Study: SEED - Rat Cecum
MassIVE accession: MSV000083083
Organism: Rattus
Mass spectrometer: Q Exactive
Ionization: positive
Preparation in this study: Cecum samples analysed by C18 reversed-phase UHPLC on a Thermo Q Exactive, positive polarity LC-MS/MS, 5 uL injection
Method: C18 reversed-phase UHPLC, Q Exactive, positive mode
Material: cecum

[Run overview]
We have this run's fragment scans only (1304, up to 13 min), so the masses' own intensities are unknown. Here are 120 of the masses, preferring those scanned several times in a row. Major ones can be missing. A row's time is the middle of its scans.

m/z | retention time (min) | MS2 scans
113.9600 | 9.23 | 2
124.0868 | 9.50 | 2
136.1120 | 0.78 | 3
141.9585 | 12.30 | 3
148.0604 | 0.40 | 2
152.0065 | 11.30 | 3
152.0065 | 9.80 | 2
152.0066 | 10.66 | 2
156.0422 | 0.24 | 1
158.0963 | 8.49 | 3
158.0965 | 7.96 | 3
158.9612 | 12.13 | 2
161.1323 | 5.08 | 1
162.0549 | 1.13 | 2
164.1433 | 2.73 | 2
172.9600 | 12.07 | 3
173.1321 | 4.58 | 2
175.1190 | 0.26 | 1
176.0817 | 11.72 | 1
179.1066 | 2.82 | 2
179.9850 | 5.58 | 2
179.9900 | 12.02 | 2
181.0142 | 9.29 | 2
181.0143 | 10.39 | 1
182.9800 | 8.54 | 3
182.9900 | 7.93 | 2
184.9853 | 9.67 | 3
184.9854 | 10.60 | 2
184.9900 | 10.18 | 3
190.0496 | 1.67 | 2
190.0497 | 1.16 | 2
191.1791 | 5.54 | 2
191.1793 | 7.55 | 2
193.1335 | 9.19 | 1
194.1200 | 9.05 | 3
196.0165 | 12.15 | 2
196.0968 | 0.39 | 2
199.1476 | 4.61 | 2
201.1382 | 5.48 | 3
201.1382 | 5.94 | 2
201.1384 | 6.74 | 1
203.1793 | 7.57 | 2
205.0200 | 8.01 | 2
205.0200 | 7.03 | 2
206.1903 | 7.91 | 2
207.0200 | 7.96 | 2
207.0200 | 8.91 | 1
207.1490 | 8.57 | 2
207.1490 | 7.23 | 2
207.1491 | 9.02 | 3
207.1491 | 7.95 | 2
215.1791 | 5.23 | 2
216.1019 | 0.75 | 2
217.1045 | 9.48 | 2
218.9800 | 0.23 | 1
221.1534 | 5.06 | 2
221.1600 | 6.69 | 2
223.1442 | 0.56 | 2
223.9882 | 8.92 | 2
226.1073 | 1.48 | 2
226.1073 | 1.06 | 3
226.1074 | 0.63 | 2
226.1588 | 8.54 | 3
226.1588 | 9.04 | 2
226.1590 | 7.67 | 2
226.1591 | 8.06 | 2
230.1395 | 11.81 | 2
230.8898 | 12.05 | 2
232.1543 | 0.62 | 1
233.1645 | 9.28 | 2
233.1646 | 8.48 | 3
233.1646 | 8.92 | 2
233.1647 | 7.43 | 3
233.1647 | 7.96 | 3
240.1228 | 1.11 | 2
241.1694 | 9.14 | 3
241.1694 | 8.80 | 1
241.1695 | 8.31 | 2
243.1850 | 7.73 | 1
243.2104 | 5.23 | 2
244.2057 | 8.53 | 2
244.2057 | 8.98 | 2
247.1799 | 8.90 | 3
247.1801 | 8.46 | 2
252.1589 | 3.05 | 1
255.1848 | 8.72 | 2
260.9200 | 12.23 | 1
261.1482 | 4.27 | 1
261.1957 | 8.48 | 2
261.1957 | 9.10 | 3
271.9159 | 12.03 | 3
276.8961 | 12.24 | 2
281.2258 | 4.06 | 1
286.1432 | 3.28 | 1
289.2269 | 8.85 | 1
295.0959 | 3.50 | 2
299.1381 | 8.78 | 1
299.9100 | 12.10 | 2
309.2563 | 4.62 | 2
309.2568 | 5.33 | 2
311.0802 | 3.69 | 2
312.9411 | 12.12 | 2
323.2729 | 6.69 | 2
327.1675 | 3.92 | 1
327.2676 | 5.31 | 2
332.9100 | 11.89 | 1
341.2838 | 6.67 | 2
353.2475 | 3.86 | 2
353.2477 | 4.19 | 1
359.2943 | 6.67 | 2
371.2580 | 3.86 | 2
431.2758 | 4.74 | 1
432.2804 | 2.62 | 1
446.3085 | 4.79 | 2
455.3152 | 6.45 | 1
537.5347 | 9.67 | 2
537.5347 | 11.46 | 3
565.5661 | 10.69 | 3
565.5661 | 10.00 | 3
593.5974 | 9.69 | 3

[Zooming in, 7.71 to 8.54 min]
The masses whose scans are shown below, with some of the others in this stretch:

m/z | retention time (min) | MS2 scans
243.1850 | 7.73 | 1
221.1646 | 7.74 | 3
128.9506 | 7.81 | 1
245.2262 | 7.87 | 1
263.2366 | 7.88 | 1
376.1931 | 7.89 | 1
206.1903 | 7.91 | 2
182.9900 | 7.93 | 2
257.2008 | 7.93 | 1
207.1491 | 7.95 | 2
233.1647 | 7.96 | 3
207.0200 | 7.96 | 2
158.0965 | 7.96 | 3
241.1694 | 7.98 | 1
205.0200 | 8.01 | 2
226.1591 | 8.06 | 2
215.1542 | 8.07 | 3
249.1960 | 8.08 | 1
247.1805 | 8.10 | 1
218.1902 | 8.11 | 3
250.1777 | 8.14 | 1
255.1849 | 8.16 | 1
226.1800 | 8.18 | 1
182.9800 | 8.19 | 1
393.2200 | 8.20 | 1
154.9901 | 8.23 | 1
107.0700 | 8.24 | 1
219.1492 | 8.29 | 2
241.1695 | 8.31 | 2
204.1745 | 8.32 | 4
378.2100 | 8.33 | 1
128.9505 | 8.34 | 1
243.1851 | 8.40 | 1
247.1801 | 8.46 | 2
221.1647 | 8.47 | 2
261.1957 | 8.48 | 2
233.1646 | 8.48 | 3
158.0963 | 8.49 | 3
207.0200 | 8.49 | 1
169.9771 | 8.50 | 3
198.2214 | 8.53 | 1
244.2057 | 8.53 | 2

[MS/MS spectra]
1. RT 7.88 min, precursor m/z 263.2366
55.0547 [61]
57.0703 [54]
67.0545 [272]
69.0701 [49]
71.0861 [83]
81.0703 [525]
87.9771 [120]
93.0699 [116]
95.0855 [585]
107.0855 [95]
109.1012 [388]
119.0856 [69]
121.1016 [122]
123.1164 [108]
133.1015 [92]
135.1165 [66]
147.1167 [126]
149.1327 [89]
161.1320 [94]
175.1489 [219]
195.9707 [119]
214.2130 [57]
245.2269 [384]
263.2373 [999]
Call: Ion formula C18H31O+; adduct and structure open. Confidence 1.00. Likely class: Fatty Acyls.
Annotated peaks:
55.0547 C4H7+
57.0703 C4H9+
67.0545 C5H7+
69.0701 C5H9+
71.0861 C5H11+
81.0703 C6H9+
93.0699 C7H9+
95.0855 C7H11+
107.0855 C8H11+
109.1012 C8H13+
119.0856 C9H11+
121.1016 C9H13+
123.1164 C9H15+
133.1015 C10H13+
135.1165 C10H15+
147.1167 C11H15+
149.1327 C11H17+
161.1320 C12H17+
175.1489 C13H19+ (loss of C5H12O)
245.2269 C18H29+ (loss of H2O)
263.2373 precursor

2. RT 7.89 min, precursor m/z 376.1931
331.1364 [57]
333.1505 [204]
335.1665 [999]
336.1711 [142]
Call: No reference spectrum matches. Candidate ion formulas, none certain: C21H30NO3S+, score 0.64. The first would be C21H29NO3S as [M+H]+. Assuming C21H30NO3S+: fragments: 335.1665 C19H27O3S+, 333.1505 C19H25O3S+, 331.1364 C19H23O3S+.

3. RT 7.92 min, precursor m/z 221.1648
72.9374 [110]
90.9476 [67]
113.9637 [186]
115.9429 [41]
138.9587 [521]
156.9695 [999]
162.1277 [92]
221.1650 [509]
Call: Likely inorganic or metal-containing ion. Confidence 0.80.

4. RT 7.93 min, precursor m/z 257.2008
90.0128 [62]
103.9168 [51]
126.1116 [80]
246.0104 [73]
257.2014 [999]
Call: Ion formula probably C17H25N2+. A better scan would help confirm this.

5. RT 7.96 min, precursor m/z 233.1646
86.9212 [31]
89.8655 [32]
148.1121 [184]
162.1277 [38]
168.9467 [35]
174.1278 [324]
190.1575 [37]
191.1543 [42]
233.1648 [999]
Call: Likely formula C14H20N2O ([M+H]+, ion C14H21N2O+). Confidence 0.78.
Annotated peaks:
148.1121 C10H14N+ (loss of C4H7NO)
162.1277 C11H16N+ (loss of C3H5NO)
174.1278 C12H16N+ (loss of C2H5NO)
191.1543 C12H19N2+ (loss of C2H2O)
233.1648 precursor

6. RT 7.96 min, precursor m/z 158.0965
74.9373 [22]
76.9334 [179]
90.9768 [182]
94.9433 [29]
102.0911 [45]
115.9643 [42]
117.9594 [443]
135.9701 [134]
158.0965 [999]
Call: Likely inorganic or metal-containing ion. Confidence 0.80.

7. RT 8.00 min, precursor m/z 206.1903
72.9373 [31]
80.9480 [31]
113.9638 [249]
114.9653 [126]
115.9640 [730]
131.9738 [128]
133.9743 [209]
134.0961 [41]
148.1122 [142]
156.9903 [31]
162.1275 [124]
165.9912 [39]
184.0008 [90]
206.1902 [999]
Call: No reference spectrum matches. No confident formula. Fragments with one fitting formula: 162.1275 C11H16N+, 148.1122 C10H14N+, 134.0961 C9H12N+.

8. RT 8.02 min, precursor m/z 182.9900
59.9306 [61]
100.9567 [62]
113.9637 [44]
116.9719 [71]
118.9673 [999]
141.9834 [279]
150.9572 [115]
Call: Likely inorganic or metal-containing ion. Confidence 0.80.

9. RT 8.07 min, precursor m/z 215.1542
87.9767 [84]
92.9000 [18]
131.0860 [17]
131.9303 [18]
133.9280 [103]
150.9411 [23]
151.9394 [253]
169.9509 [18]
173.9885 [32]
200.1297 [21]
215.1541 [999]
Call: Likely inorganic or metal-containing ion. Confidence 0.80.

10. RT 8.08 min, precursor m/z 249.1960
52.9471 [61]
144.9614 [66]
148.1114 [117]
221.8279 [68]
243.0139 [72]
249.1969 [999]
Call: Likely formula C15H24N2O ([M+H]+, ion C15H25N2O+).

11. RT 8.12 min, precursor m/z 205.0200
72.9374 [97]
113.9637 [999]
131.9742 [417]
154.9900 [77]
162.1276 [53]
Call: Likely inorganic or metal-containing ion. Confidence 0.80.

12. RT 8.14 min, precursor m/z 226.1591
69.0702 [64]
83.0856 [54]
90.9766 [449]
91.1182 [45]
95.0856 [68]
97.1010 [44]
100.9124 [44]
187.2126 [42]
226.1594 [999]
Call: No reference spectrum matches. No confident formula. Fragments with one fitting formula: 95.0856 C7H11+, 69.0702 C5H9+.

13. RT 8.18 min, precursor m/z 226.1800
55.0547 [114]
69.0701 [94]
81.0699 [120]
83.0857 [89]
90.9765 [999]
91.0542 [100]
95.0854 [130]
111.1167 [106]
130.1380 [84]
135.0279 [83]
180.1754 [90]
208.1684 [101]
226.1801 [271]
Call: Ion formula probably C13H24NO2+.

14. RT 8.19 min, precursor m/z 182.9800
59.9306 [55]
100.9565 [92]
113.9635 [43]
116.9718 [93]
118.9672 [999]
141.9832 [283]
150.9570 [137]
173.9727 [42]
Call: Likely inorganic or metal-containing ion. Confidence 0.80.

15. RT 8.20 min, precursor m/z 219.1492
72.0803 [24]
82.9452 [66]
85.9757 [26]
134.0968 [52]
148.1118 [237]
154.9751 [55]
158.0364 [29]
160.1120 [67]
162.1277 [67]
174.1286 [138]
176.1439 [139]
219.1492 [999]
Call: Likely formula C13H18N2O ([M+H]+, ion C13H19N2O+). Confidence 0.84.
Annotated peaks:
72.0803 C4H10N+
134.0968 C9H12N+ (loss of C4H7NO)
148.1118 C10H14N+ (loss of C3H5NO)
160.1120 C11H14N+ (loss of C2H5NO)
162.1277 C11H16N+ (loss of C2H3NO)
174.1286 C12H16N+ (loss of CH3NO)
176.1439 C12H18N+ (loss of HNCO)
219.1492 precursor

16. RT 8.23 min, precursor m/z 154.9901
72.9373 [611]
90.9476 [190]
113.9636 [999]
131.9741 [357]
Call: Likely inorganic or metal-containing ion. Confidence 0.80.

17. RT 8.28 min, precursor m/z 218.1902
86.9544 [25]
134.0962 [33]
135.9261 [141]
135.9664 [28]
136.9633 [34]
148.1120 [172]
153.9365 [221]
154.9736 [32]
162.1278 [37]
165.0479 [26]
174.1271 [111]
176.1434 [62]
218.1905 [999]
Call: Ion formula probably C15H24N+.

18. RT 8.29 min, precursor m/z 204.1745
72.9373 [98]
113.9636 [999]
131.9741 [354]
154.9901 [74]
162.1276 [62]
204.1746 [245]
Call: Ion formula C14H22N+; adduct and structure open. This ion alone may not settle the call. Much of the strong signal is not assigned to this ion.

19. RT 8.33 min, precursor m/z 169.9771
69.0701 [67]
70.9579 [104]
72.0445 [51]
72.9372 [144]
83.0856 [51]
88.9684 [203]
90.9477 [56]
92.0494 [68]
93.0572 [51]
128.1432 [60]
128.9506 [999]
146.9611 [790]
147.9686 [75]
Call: Likely inorganic or metal-containing ion. Confidence 0.80.

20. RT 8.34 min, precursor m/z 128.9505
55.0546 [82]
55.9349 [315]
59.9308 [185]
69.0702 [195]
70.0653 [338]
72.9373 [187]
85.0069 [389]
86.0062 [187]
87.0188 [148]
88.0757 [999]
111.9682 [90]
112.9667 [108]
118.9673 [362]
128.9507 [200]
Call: Likely inorganic or metal-containing ion. A better scan would help confirm this. Confidence 0.78.

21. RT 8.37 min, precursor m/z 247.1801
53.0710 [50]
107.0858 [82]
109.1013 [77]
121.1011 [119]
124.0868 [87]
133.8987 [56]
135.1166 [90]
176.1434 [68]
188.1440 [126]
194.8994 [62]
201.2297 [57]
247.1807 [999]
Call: Ion formula probably C15H23N2O+. Confidence 0.72.
Annotated peaks:
107.0858 C8H11+
109.1013 C8H13+
121.1011 C9H13+
135.1166 C10H15+
176.1434 C12H18N+ (loss of C3H5NO)
188.1440 C13H18N+ (loss of C2H5NO)
247.1807 precursor
Ranked candidates for C15H22N2O [M+H]+:
3-(3,5-dimethyl-1-adamantyl)-1,2-oxazol-5-amine, CC12CC3CC(C)(C1)CC(c1cc(N)on1)(C3)C2 9%
8-diazo-3,12,12-trimethylspiro[5.6]dodec-3-en-7-one, CC1=CCC2(CC1)C(=O)C(=[N+]=[N-])CCCC2(C)C 4%
something else 87%

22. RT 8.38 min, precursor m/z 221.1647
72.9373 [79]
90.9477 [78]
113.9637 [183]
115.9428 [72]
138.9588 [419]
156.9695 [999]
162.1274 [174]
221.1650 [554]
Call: Likely inorganic or metal-containing ion. Confidence 0.80.

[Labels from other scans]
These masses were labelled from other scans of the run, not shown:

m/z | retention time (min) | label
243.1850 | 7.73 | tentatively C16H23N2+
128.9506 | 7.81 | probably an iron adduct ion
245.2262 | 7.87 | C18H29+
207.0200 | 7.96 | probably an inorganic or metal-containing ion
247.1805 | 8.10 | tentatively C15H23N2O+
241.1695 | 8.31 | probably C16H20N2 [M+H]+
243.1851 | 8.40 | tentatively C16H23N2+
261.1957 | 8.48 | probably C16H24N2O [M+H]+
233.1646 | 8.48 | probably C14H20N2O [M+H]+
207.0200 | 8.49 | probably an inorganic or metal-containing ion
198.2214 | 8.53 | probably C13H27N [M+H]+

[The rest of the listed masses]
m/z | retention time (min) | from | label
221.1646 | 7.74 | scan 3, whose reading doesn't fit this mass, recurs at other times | unlabelled (perhaps background, or a peak's tail)
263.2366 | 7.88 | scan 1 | C18H31O+
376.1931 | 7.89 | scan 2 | unlabelled
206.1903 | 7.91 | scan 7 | unlabelled
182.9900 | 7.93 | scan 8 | probably an inorganic or metal-containing ion
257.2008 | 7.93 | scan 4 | tentatively C17H25N2+
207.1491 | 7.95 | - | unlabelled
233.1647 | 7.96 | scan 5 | probably C14H20N2O [M+H]+
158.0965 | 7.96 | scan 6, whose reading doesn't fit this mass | unlabelled
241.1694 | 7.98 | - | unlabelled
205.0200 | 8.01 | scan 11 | probably an inorganic or metal-containing ion
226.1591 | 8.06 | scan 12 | unlabelled
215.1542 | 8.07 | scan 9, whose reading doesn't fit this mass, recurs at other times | unlabelled (perhaps background, or a peak's tail)
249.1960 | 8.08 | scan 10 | probably C15H24N2O [M+H]+
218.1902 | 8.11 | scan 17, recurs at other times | tentatively C15H24N+ (perhaps background, or a peak's tail)
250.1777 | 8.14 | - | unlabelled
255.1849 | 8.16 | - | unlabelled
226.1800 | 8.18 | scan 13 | tentatively C13H24NO2+
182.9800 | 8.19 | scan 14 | probably an inorganic or metal-containing ion
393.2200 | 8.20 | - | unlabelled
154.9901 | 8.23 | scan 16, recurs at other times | probably an inorganic or metal-containing ion (perhaps background, or a peak's tail)
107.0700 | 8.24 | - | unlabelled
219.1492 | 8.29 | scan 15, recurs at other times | probably C13H18N2O [M+H]+ (perhaps background, or a peak's tail)
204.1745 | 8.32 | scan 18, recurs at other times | probably C14H22N+ (the spectrum may be mixed) (perhaps background, or a peak's tail)
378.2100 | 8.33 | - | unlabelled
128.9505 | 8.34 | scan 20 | probably an inorganic or metal-containing ion
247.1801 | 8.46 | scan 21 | tentatively C15H23N2O+
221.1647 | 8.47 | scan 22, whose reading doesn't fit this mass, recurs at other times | unlabelled (perhaps background, or a peak's tail)
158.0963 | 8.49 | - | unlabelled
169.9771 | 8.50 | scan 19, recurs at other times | probably an inorganic or metal-containing ion (perhaps background, or a peak's tail)
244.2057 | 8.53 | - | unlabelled